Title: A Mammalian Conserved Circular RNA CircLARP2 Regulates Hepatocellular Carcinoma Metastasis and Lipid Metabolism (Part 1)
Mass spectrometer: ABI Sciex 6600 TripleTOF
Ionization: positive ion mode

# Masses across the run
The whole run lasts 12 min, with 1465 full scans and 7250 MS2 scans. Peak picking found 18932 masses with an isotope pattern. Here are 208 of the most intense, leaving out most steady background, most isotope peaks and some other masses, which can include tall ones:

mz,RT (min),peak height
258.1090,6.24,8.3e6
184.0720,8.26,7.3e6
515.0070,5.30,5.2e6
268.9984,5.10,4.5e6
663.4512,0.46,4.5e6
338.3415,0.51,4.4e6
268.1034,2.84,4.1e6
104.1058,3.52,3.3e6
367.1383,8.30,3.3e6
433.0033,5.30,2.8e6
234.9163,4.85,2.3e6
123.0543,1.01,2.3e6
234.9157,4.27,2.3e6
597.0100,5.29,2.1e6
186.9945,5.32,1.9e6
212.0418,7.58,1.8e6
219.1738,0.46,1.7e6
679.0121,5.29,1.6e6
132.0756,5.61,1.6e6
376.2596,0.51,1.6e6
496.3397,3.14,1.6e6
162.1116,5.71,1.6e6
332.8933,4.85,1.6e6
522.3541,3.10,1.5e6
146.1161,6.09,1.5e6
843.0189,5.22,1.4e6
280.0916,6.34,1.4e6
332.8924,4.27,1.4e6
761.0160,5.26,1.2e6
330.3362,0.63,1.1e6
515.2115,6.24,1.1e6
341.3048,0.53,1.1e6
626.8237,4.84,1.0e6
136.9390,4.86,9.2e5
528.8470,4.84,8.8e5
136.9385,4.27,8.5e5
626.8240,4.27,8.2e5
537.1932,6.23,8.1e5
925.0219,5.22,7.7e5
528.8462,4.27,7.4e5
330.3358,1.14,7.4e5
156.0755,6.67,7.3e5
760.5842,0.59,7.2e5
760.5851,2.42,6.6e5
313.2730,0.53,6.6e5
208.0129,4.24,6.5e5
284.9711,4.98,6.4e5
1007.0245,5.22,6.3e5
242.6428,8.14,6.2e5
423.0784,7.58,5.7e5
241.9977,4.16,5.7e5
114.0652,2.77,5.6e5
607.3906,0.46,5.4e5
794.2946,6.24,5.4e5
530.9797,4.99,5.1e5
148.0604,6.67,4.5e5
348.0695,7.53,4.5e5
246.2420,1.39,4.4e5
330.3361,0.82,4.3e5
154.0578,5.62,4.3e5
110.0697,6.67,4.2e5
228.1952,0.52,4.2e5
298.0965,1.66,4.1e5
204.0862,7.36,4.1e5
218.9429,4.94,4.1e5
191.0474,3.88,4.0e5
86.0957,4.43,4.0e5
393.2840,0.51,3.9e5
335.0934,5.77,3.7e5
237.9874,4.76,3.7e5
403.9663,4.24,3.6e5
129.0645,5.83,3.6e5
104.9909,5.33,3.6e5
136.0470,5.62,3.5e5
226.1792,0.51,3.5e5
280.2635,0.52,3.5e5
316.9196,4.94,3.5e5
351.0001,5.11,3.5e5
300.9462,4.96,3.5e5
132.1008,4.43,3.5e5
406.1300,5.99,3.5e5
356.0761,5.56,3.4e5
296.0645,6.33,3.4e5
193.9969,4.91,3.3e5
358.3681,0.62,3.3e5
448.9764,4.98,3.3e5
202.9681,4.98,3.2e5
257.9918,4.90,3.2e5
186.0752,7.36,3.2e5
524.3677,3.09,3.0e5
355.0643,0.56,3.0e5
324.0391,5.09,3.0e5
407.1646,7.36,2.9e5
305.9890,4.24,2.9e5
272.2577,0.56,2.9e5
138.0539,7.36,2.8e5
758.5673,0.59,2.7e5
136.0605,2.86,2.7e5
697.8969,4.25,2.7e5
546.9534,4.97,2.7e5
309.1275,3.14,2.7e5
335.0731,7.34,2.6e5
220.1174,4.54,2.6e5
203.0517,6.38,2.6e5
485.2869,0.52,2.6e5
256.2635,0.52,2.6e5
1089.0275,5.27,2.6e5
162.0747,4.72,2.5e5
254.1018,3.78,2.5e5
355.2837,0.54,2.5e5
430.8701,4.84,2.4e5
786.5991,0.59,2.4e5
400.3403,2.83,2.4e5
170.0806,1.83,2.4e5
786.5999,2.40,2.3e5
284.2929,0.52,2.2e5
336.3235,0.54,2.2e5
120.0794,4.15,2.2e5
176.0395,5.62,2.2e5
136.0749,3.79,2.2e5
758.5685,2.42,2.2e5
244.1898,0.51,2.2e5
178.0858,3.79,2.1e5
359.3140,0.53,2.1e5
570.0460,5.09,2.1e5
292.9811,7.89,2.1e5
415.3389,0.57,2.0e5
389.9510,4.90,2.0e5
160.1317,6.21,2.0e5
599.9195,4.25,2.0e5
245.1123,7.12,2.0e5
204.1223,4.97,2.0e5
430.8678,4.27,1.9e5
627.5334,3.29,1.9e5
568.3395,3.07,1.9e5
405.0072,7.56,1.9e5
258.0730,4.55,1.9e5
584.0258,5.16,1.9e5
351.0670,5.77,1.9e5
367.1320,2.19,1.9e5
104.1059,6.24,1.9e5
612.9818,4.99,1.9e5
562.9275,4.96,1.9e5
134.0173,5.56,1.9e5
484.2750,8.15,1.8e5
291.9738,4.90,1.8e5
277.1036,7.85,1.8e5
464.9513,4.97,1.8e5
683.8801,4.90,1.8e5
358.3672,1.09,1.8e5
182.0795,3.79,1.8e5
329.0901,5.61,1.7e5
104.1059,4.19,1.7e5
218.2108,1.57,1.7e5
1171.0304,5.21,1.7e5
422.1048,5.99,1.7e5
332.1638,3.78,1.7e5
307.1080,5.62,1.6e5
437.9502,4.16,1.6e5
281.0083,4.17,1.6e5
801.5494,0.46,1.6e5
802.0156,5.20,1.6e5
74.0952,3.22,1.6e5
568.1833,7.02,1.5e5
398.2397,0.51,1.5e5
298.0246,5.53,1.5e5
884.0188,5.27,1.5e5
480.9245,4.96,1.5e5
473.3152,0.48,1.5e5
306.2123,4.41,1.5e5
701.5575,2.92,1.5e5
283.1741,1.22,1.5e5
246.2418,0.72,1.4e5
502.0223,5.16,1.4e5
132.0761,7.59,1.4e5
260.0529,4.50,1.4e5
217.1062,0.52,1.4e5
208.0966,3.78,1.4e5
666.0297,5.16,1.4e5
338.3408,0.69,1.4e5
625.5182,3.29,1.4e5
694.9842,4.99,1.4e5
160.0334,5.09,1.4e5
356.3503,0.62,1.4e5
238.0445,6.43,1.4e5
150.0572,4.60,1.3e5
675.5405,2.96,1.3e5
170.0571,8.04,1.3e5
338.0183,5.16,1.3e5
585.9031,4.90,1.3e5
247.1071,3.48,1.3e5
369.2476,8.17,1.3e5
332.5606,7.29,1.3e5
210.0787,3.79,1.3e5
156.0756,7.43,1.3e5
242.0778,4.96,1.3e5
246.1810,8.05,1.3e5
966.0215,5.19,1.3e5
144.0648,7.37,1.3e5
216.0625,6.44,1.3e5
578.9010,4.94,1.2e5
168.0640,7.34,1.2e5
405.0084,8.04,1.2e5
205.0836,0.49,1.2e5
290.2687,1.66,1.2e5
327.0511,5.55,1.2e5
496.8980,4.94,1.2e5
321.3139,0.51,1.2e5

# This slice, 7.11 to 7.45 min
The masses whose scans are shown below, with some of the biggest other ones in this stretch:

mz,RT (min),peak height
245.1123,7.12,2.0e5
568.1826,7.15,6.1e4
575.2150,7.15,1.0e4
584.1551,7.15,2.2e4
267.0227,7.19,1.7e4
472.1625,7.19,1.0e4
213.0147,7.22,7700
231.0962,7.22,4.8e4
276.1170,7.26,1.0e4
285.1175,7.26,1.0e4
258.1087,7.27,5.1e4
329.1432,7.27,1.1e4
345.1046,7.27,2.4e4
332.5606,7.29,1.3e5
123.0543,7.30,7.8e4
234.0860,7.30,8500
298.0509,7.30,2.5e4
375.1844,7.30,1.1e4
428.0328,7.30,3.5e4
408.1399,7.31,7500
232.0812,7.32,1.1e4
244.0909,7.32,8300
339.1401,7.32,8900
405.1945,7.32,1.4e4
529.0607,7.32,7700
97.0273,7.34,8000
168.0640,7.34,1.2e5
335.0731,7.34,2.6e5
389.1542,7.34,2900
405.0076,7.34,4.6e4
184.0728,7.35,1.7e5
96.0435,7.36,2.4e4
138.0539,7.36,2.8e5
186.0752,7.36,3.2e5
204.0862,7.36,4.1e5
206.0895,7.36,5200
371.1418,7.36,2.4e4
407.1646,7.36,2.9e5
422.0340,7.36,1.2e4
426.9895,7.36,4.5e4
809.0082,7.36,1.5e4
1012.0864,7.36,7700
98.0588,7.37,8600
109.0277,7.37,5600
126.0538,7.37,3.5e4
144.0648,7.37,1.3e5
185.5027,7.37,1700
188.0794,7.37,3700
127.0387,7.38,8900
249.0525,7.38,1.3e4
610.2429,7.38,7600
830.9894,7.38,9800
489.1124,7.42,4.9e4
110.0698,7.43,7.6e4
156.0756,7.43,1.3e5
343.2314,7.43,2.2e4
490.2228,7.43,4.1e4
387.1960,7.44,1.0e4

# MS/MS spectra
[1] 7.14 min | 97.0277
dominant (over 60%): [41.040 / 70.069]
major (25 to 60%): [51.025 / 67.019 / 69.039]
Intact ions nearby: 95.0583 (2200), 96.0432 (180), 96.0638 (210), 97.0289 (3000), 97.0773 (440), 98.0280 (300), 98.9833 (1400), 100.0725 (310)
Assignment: Tentative composition C5H5O2+.

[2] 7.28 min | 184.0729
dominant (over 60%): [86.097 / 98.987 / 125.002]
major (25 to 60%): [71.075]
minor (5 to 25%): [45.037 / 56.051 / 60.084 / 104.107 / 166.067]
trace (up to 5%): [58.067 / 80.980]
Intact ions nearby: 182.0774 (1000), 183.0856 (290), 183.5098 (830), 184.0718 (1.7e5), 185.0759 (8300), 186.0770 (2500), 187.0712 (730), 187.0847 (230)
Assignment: Ion formula C5H15NO4P+; adduct and structure open. This scan alone may not settle the call.

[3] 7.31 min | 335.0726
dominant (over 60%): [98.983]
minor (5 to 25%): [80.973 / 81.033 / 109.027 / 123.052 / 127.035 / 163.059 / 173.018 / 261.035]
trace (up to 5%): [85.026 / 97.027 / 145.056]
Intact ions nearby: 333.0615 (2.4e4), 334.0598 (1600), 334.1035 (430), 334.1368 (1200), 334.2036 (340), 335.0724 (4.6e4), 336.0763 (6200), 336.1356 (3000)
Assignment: Ion C9H20O11P+, likely [M+H]+ of C9H19O11P; structure open. Likely class: Glycerophospholipids.
Assigned peaks: m/z 80.973 H2O3P+; m/z 81.033 C5H5O+; m/z 98.983 H4O4P+; m/z 109.027 C6H5O2+; m/z 163.059 C6H11O5+; m/z 261.035 C6H14O9P+ (C3H6O2 lost)
Ranked candidates for C9H19O11P [M+H]+: Glycerylphosphoinositol, O=P(O)(OCC(O)CO)OC1C(O)C(O)C(O)C(O)C1O 39%; O=P(O)(OCC(O)CO)OC1OC(CO)C(O)C(O)C1O 4%; O=P(O)(OC(CO)CO)OC1C(O)C(O)C(O)C(O)C1O (in silico) 3%; something else 54%

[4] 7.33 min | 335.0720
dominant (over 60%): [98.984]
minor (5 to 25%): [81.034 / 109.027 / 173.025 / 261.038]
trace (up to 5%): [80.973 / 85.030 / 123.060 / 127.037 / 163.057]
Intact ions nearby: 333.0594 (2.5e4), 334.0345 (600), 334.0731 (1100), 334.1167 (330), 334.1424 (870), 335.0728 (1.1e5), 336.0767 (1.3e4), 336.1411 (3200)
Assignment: Ion C9H20O11P+, likely [M+H]+ of C9H19O11P; structure open. Likely class: Glycerophospholipids.
Assigned peaks: m/z 80.973 H2O3P+; m/z 81.034 C5H5O+; m/z 98.984 H4O4P+; m/z 109.027 C6H5O2+; m/z 261.038 C6H14O9P+ (C3H6O2 lost)
Ranked candidates for C9H19O11P [M+H]+: Glycerylphosphoinositol, O=P(O)(OCC(O)CO)OC1C(O)C(O)C(O)C(O)C1O 39%; O=P(O)(OCC(O)CO)OC1OC(CO)C(O)C(O)C1O 4%; O=P(O)(OC(CO)CO)OC1C(O)C(O)C(O)C(O)C1O (in silico) 3%; something else 54%

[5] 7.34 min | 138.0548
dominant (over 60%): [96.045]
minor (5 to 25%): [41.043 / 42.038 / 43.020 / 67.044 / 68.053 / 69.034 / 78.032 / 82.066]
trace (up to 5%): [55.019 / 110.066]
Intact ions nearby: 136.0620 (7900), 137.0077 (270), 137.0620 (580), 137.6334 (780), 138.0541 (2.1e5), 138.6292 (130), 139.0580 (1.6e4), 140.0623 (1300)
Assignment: Ion formula C7H8NO2+; adduct and structure open. This scan alone may not settle the call.
Assigned peaks: m/z 69.034 C4H5O+ (C3H3NO lost); m/z 82.066 C5H8N+ (C2O2 lost); m/z 96.045 C5H6NO+ (C2H2O lost)

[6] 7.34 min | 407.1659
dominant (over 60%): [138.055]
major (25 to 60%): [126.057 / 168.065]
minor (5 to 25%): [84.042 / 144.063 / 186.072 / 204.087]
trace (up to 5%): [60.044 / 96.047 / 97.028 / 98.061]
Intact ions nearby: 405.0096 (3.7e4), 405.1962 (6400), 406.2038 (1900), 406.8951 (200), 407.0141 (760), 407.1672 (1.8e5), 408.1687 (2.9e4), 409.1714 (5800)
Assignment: [M+H-H2O]+ of C16H28N2O11; best candidate, uncertain: NAGOS-2, CC(=O)NC1C(O)OC(CO)C(OC2OC(CO)C(O)C(O)C2NC(C)=O)C1O. Likely class: Organooxygen compounds.
Assigned peaks: m/z 138.055 C7H8NO2+; m/z 168.065 C8H10NO3+; m/z 204.087 C8H14NO5+
Ranked candidates for C16H28N2O11 [M+H-H2O]+: NAGOS-2, CC(=O)NC1C(O)OC(CO)C(OC2OC(CO)C(O)C(O)C2NC(C)=O)C1O 69%; GlcpNAc-(1->3)-GalpNAc, CC(=O)NC1C(OC2C(O)C(CO)OC(O)C2NC(C)=O)OC(CO)C(O)C1O 7%; CC(=O)NC1C(O)OC(COC2OC(CO)C(O)C(O)C2NC(C)=O)C(O)C1O 3%; something else 21%

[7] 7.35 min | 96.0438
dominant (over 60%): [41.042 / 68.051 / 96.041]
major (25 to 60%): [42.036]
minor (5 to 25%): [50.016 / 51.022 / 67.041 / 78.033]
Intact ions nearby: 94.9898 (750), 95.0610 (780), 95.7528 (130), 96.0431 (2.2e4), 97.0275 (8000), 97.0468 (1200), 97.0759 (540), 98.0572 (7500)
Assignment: Neutral losses: H2O to 78.033, CH3NO to 51.022. No formula scored well. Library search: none.

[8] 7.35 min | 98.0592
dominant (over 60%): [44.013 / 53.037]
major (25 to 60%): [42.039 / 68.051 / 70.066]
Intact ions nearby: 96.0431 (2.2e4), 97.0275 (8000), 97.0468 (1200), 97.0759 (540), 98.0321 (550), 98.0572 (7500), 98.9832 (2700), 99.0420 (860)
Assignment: Tentative composition C5H8NO+.
Assigned peaks: m/z 44.013 CH2NO+ (C4H6 lost); m/z 53.037 C4H5+ (CH3NO lost); m/z 70.066 C4H8N+ (CO lost)

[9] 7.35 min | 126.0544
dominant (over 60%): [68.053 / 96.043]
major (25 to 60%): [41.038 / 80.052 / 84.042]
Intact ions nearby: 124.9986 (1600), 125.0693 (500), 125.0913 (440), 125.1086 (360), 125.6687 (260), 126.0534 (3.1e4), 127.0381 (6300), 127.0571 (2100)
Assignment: Ion formula C6H8NO2+; adduct and structure open. Possibly formed in the source.

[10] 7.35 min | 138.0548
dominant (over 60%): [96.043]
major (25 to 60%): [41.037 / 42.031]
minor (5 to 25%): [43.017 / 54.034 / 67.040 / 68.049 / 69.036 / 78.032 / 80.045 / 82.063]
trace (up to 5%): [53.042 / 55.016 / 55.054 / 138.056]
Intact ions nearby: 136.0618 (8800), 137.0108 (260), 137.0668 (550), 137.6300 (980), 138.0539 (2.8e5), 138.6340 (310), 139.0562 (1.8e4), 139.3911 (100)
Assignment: Comes out with scan 6, which has this ion among its fragments, so it may be a piece formed before the scan. Without that clue: Tentative composition C7H8NO2+. Possibly formed in the source. Some main peaks are unassigned, so the spectrum may be mixed.

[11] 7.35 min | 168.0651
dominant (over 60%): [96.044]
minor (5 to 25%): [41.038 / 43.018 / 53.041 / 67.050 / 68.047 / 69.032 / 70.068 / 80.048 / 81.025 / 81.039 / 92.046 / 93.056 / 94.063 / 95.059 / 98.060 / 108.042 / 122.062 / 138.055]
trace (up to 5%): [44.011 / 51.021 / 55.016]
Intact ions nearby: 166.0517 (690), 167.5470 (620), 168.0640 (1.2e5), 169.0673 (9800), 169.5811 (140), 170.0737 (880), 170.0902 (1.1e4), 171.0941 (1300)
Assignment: Appears at about the same time as scan 6, which has this ion among its fragments, so it may be a piece formed before the scan. From this scan alone: Ion formula C8H10NO3+; adduct and structure open.
Assigned peaks: m/z 41.038 C3H5+; m/z 43.018 C2H3O+; m/z 69.032 C4H5O+ (C4H5NO2 lost); m/z 80.048 C5H6N+ (C3H4O3 lost); m/z 96.044 C5H6NO+ (C3H4O2 lost); m/z 98.060 C5H8NO+ (C3H2O2 lost); m/z 138.055 C7H8NO2+ (CH2O lost)

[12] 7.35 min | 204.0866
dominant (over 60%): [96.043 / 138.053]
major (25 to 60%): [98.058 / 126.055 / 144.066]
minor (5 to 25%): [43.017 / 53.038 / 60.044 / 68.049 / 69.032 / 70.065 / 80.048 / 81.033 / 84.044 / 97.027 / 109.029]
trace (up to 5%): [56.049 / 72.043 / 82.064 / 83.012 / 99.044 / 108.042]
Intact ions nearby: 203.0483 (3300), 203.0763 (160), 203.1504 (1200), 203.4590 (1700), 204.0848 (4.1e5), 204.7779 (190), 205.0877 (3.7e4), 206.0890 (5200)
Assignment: Elutes with scan 6, which has this ion among its fragments, so it may be a piece broken off in the ion source. Going by this scan only: Ion formula C8H14NO5+; adduct and structure open. Likely class: Organooxygen compounds.
Assigned peaks: m/z 43.017 C2H3O+; m/z 53.038 C4H5+; m/z 56.049 C3H6N+; m/z 60.044 C2H6NO+; m/z 68.049 C4H6N+; m/z 69.032 C4H5O+; m/z 70.065 C4H8N+; m/z 80.048 C5H6N+; m/z 81.033 C5H5O+; m/z 84.044 C4H6NO+; m/z 97.027 C5H5O2+; m/z 99.044 C5H7O2+; m/z 109.029 C6H5O2+; m/z 126.055 C6H8NO2+ (C2H6O3 lost); m/z 144.066 C6H10NO3+ (C2H4O2 lost)

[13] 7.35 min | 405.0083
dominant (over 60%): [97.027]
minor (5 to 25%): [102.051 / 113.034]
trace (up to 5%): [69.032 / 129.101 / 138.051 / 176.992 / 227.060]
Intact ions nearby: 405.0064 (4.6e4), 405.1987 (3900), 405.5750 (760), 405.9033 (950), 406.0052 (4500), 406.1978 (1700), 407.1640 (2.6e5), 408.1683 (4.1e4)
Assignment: C9H14N2O12P2, seen as [M+H]+. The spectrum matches Uridine 5'-diphosphate, O=c1ccn(C2OC(COP(=O)(O)OP(=O)(O)O)C(O)C2O)c(=O)[nH]1 (MSI level 2). Class: Nucleosides, nucleotides, and analogues > Pyrimidine nucleotides.
Assigned peaks: m/z 69.032 C4H5O+; m/z 97.027 C5H5O2+; m/z 113.034 C4H5N2O2+ (*n1ccc(=O)[nH]c1=O)

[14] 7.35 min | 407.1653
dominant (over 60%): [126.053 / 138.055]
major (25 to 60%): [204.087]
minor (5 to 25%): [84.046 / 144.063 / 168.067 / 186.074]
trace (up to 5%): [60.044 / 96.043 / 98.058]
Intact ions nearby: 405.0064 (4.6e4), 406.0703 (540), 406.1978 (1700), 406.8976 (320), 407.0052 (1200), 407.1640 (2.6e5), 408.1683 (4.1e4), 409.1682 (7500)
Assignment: [M+H-H2O]+ of C16H28N2O11; best candidate, uncertain: NAGOS-2, CC(=O)NC1C(O)OC(CO)C(OC2OC(CO)C(O)C(O)C2NC(C)=O)C1O. Likely class: Organooxygen compounds.
Assigned peaks: m/z 84.046 C4H6NO+; m/z 126.053 C6H8NO2+; m/z 138.055 C7H8NO2+; m/z 204.087 C8H14NO5+
Ranked candidates for C16H28N2O11 [M+H-H2O]+: NAGOS-2, CC(=O)NC1C(O)OC(CO)C(OC2OC(CO)C(O)C(O)C2NC(C)=O)C1O 69%; GlcpNAc-(1->3)-GalpNAc, CC(=O)NC1C(OC2C(O)C(CO)OC(O)C2NC(C)=O)OC(CO)C(O)C1O 7%; CC(=O)NC1C(O)OC(COC2OC(CO)C(O)C(O)C2NC(C)=O)C(O)C1O 3%; something else 21%

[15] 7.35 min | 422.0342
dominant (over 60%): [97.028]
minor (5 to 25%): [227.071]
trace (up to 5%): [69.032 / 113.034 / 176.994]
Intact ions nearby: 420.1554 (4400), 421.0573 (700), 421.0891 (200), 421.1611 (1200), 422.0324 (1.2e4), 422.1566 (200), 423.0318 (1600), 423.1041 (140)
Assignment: Elutes with scan 13, and the two masses fit one molecule, C9H14N2O12P2, as [M+H]+ there and [M+NH4]+ here. Likely Uridine 5'-diphosphate, O=c1ccn(C2OC(COP(=O)(O)OP(=O)(O)O)C(O)C2O)c(=O)[nH]1 (C9H14N2O12P2, [M+NH4]+). Likely class: Pyrimidine nucleotides.
Assigned peaks: m/z 97.028 C5H5O2+; m/z 113.034 C4H5N2O2+ (*n1ccc(=O)[nH]c1=O); m/z 227.071 C6H17N2O3P2+
Ranked candidates for C9H14N2O12P2 [M+NH4]+: Uridine 5'-diphosphate, O=c1ccn(C2OC(COP(=O)(O)OP(=O)(O)O)C(O)C2O)c(=O)[nH]1 88%; something else 12%

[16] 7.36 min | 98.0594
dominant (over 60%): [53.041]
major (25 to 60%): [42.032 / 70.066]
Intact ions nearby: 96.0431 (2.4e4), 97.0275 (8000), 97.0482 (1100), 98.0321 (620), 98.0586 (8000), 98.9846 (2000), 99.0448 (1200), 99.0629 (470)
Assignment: Tentative composition C5H8NO+. Possibly formed in the source.
Assigned peaks: m/z 42.032 C2H4N+ (C3H4O lost); m/z 70.066 C4H8N+ (CO lost)

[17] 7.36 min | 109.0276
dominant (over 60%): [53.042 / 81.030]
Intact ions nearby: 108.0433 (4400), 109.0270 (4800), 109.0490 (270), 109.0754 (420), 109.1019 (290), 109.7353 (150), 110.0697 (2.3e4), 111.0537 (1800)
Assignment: Comes out with scan 3, which has this ion among its fragments, so it may be a piece formed before the scan. Going by this scan only: Tentative composition C6H5O2+. Another ion of the same compound would help confirm this.

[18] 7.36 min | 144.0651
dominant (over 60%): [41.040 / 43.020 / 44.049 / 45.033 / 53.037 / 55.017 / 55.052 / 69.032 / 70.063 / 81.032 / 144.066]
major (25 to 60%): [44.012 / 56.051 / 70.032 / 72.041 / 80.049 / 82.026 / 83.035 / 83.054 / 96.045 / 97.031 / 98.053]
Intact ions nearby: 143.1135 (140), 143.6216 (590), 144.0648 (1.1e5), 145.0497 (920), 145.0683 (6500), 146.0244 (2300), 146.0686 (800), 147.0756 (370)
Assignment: Tentative composition C6H10NO3+.

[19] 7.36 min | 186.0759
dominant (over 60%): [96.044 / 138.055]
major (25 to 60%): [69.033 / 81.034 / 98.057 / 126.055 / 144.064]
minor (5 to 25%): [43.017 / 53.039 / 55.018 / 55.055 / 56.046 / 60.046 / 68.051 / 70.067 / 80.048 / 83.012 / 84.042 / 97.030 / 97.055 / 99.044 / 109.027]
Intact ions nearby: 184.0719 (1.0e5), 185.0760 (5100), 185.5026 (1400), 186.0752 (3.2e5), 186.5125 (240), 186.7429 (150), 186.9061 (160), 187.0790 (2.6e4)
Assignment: Ion formula C8H12NO4+; adduct and structure open.
Assigned peaks: m/z 43.017 C2H3O+; m/z 53.039 C4H5+; m/z 55.018 C3H3O+; m/z 55.055 C4H7+; m/z 69.033 C4H5O+; m/z 80.048 C5H6N+; m/z 81.034 C5H5O+; m/z 83.012 C4H3O2+; m/z 96.044 C5H6NO+ (C3H6O3 lost); m/z 97.030 C5H5O2+ (C3H7NO2 lost); m/z 99.044 C5H7O2+ (C3H5NO2 lost); m/z 109.027 C6H5O2+ (C2H7NO2 lost); m/z 126.055 C6H8NO2+ (C2H4O2 lost); m/z 138.055 C7H8NO2+ (CH4O2 lost); m/z 144.064 C6H10NO3+ (C2H2O lost)

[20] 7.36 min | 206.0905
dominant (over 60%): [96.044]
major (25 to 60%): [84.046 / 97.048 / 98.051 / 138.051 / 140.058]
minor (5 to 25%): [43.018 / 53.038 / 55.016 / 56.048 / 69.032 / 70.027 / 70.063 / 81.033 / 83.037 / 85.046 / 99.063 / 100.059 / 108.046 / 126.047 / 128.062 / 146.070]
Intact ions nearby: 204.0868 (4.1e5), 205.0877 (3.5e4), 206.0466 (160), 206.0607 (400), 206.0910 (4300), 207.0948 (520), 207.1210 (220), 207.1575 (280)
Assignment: Neutral losses: C2H4O2 to 146.070. By mass alone: 84.046 C4H6NO+, 53.038 C4H5+, 43.018 C2H3O+. No formula scored well. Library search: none.

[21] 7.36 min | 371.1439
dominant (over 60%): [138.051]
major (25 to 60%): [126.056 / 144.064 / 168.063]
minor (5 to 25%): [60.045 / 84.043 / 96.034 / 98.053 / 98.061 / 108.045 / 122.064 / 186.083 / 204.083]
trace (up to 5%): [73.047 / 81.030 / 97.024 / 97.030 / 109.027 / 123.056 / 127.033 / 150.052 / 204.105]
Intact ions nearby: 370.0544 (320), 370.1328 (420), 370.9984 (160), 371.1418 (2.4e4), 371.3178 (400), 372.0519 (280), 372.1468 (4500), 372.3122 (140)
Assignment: Ion C16H23N2O8+, likely [M+H]+ of C16H22N2O8; structure open.
Assigned peaks: m/z 60.045 C2H6NO+; m/z 84.043 C4H6NO+; m/z 97.030 C5H5O2+; m/z 98.061 C5H8NO+; m/z 108.045 C6H6NO+; m/z 109.027 C6H5O2+; m/z 123.056 C6H7N2O+; m/z 144.064 C6H10NO3+

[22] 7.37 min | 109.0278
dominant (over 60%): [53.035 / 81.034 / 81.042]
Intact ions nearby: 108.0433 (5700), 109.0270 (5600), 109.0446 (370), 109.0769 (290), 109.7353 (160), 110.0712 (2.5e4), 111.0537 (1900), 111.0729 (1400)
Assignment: Appears at about the same time as scan 3, whose fragments include this mass, so it may be a piece formed before the scan. From this scan alone: Ion formula C6H5O2+; adduct and structure open. This scan alone may not settle the call. Some main peaks are unassigned, so the spectrum may be mixed.

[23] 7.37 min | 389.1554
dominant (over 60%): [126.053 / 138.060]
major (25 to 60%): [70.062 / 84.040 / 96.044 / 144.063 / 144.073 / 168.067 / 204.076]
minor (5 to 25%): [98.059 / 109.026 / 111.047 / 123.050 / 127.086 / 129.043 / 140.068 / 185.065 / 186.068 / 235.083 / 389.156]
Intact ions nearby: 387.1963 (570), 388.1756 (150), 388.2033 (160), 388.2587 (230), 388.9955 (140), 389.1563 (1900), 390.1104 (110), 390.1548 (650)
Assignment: Tentative composition C16H25N2O9+.

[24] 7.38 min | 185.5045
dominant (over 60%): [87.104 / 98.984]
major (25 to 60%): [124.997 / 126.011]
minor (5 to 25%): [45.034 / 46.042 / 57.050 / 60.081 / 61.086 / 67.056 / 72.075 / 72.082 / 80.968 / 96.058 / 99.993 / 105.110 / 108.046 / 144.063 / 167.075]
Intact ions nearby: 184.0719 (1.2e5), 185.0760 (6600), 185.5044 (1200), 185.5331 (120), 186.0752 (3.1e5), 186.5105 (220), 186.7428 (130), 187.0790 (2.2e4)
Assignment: No formula scored well. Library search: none. The spectrum may be mixed.

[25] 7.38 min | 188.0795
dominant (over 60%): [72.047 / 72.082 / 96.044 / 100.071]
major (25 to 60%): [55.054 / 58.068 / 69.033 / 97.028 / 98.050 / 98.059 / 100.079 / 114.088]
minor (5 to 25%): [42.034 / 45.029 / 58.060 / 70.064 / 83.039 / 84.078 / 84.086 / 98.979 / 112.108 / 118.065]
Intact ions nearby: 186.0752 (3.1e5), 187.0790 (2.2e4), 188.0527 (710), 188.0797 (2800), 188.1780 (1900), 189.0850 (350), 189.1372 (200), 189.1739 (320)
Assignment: By mass alone: 118.065 C8H8N+, 72.082 C4H10N+, 70.064 C4H8N+, 55.054 C4H7+, 42.034 C2H4N+. No formula scored well. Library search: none. The spectrum may be mixed.

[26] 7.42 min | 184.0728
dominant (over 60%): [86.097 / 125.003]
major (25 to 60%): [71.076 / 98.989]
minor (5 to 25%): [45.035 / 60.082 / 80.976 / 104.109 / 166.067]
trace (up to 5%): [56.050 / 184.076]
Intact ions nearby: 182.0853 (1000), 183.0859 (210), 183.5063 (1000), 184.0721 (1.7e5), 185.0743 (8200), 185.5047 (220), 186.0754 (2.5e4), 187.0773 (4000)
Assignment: Ion formula C5H15NO4P+; adduct and structure open. This scan alone may not settle the call. Some main peaks are unassigned, so the spectrum may be mixed.

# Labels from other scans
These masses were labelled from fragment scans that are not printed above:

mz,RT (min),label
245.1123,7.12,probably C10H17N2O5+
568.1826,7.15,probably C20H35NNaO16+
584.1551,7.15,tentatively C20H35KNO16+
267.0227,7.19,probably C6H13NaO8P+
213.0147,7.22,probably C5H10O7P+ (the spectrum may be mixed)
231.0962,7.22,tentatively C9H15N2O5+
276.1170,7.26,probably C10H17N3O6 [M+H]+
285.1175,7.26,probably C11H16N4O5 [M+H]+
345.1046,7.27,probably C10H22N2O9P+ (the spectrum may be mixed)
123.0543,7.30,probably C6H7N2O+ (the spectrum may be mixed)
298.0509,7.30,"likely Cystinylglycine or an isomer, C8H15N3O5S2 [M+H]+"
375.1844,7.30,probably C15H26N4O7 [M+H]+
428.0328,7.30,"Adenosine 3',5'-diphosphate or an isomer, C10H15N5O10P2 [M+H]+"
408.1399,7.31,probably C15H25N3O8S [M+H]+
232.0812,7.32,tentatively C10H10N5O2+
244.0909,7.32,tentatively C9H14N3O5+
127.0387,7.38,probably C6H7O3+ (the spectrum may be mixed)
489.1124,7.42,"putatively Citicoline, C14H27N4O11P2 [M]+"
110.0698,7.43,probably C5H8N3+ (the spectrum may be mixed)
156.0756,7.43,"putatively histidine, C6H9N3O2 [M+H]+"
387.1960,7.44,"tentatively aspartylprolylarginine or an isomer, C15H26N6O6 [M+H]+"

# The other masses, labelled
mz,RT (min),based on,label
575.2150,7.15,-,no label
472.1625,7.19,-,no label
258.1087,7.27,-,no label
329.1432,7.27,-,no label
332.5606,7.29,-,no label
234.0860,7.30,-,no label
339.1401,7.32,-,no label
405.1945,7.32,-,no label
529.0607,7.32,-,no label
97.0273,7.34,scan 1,tentatively C5H5O2+
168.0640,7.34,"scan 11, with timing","C8H10NO3+, probably an in-source fragment of the molecule that gives 407.1646 (tentatively NAGOS-2)"
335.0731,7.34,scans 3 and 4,probably C9H19O11P [M+H]+
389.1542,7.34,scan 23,tentatively C16H25N2O9+
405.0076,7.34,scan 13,"putatively Uridine 5'-diphosphate, C9H14N2O12P2 [M+H]+"
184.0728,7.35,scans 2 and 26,probably C5H15NO4P+
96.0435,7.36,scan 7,no label
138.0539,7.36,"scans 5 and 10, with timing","C7H8NO2+, probably an in-source fragment of the molecule that gives 407.1646 (tentatively NAGOS-2)"
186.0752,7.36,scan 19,C8H12NO4+
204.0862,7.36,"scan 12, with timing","C8H14NO5+, probably an in-source fragment of the molecule that gives 407.1646 (tentatively NAGOS-2)"
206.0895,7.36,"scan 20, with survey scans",probably an isotope peak of 204.0862
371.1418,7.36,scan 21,probably C16H22N2O8 [M+H]+
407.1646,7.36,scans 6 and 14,"tentatively NAGOS-2, C16H28N2O11 [M+H-H2O]+"
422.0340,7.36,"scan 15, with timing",probably [M+NH4]+ of the molecule that gives 405.0076 (putatively Uridine 5'-diphosphate)
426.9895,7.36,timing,probably [M+Na]+ of the molecule that gives 405.0076 (putatively Uridine 5'-diphosphate)
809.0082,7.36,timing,probably [2M+H]+ of the molecule that gives 405.0076 (putatively Uridine 5'-diphosphate)
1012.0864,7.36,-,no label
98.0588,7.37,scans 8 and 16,tentatively C5H8NO+
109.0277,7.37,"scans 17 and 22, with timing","C6H5O2+, probably an in-source fragment of the molecule that gives 335.0731 (C9H19O11P)"
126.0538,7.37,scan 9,probably C6H8NO2+
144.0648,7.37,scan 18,tentatively C6H10NO3+
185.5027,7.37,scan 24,no label
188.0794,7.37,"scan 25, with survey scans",probably an isotope peak of 186.0752
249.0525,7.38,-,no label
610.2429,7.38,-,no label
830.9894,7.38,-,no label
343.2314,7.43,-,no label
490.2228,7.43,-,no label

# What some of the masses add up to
- At 7.34 min, 4 masses probably come from one molecule, putatively Uridine 5'-diphosphate (C9H14N2O12P2): 405.0076 [M+H]+, 426.9895 [M+Na]+, 422.0340 [M+NH4]+ and 809.0082 [2M+H]+.
- At 7.34 min, 2 masses probably come from one molecule, C9H19O11P: 335.0731 [M+H]+ and 109.0277 fragment.
- At 7.36 min, 4 masses probably come from one molecule, tentatively NAGOS-2 (C16H28N2O11): 407.1646 [M+H-H2O]+, 138.0539 fragment, 168.0640 fragment and 204.0862 fragment.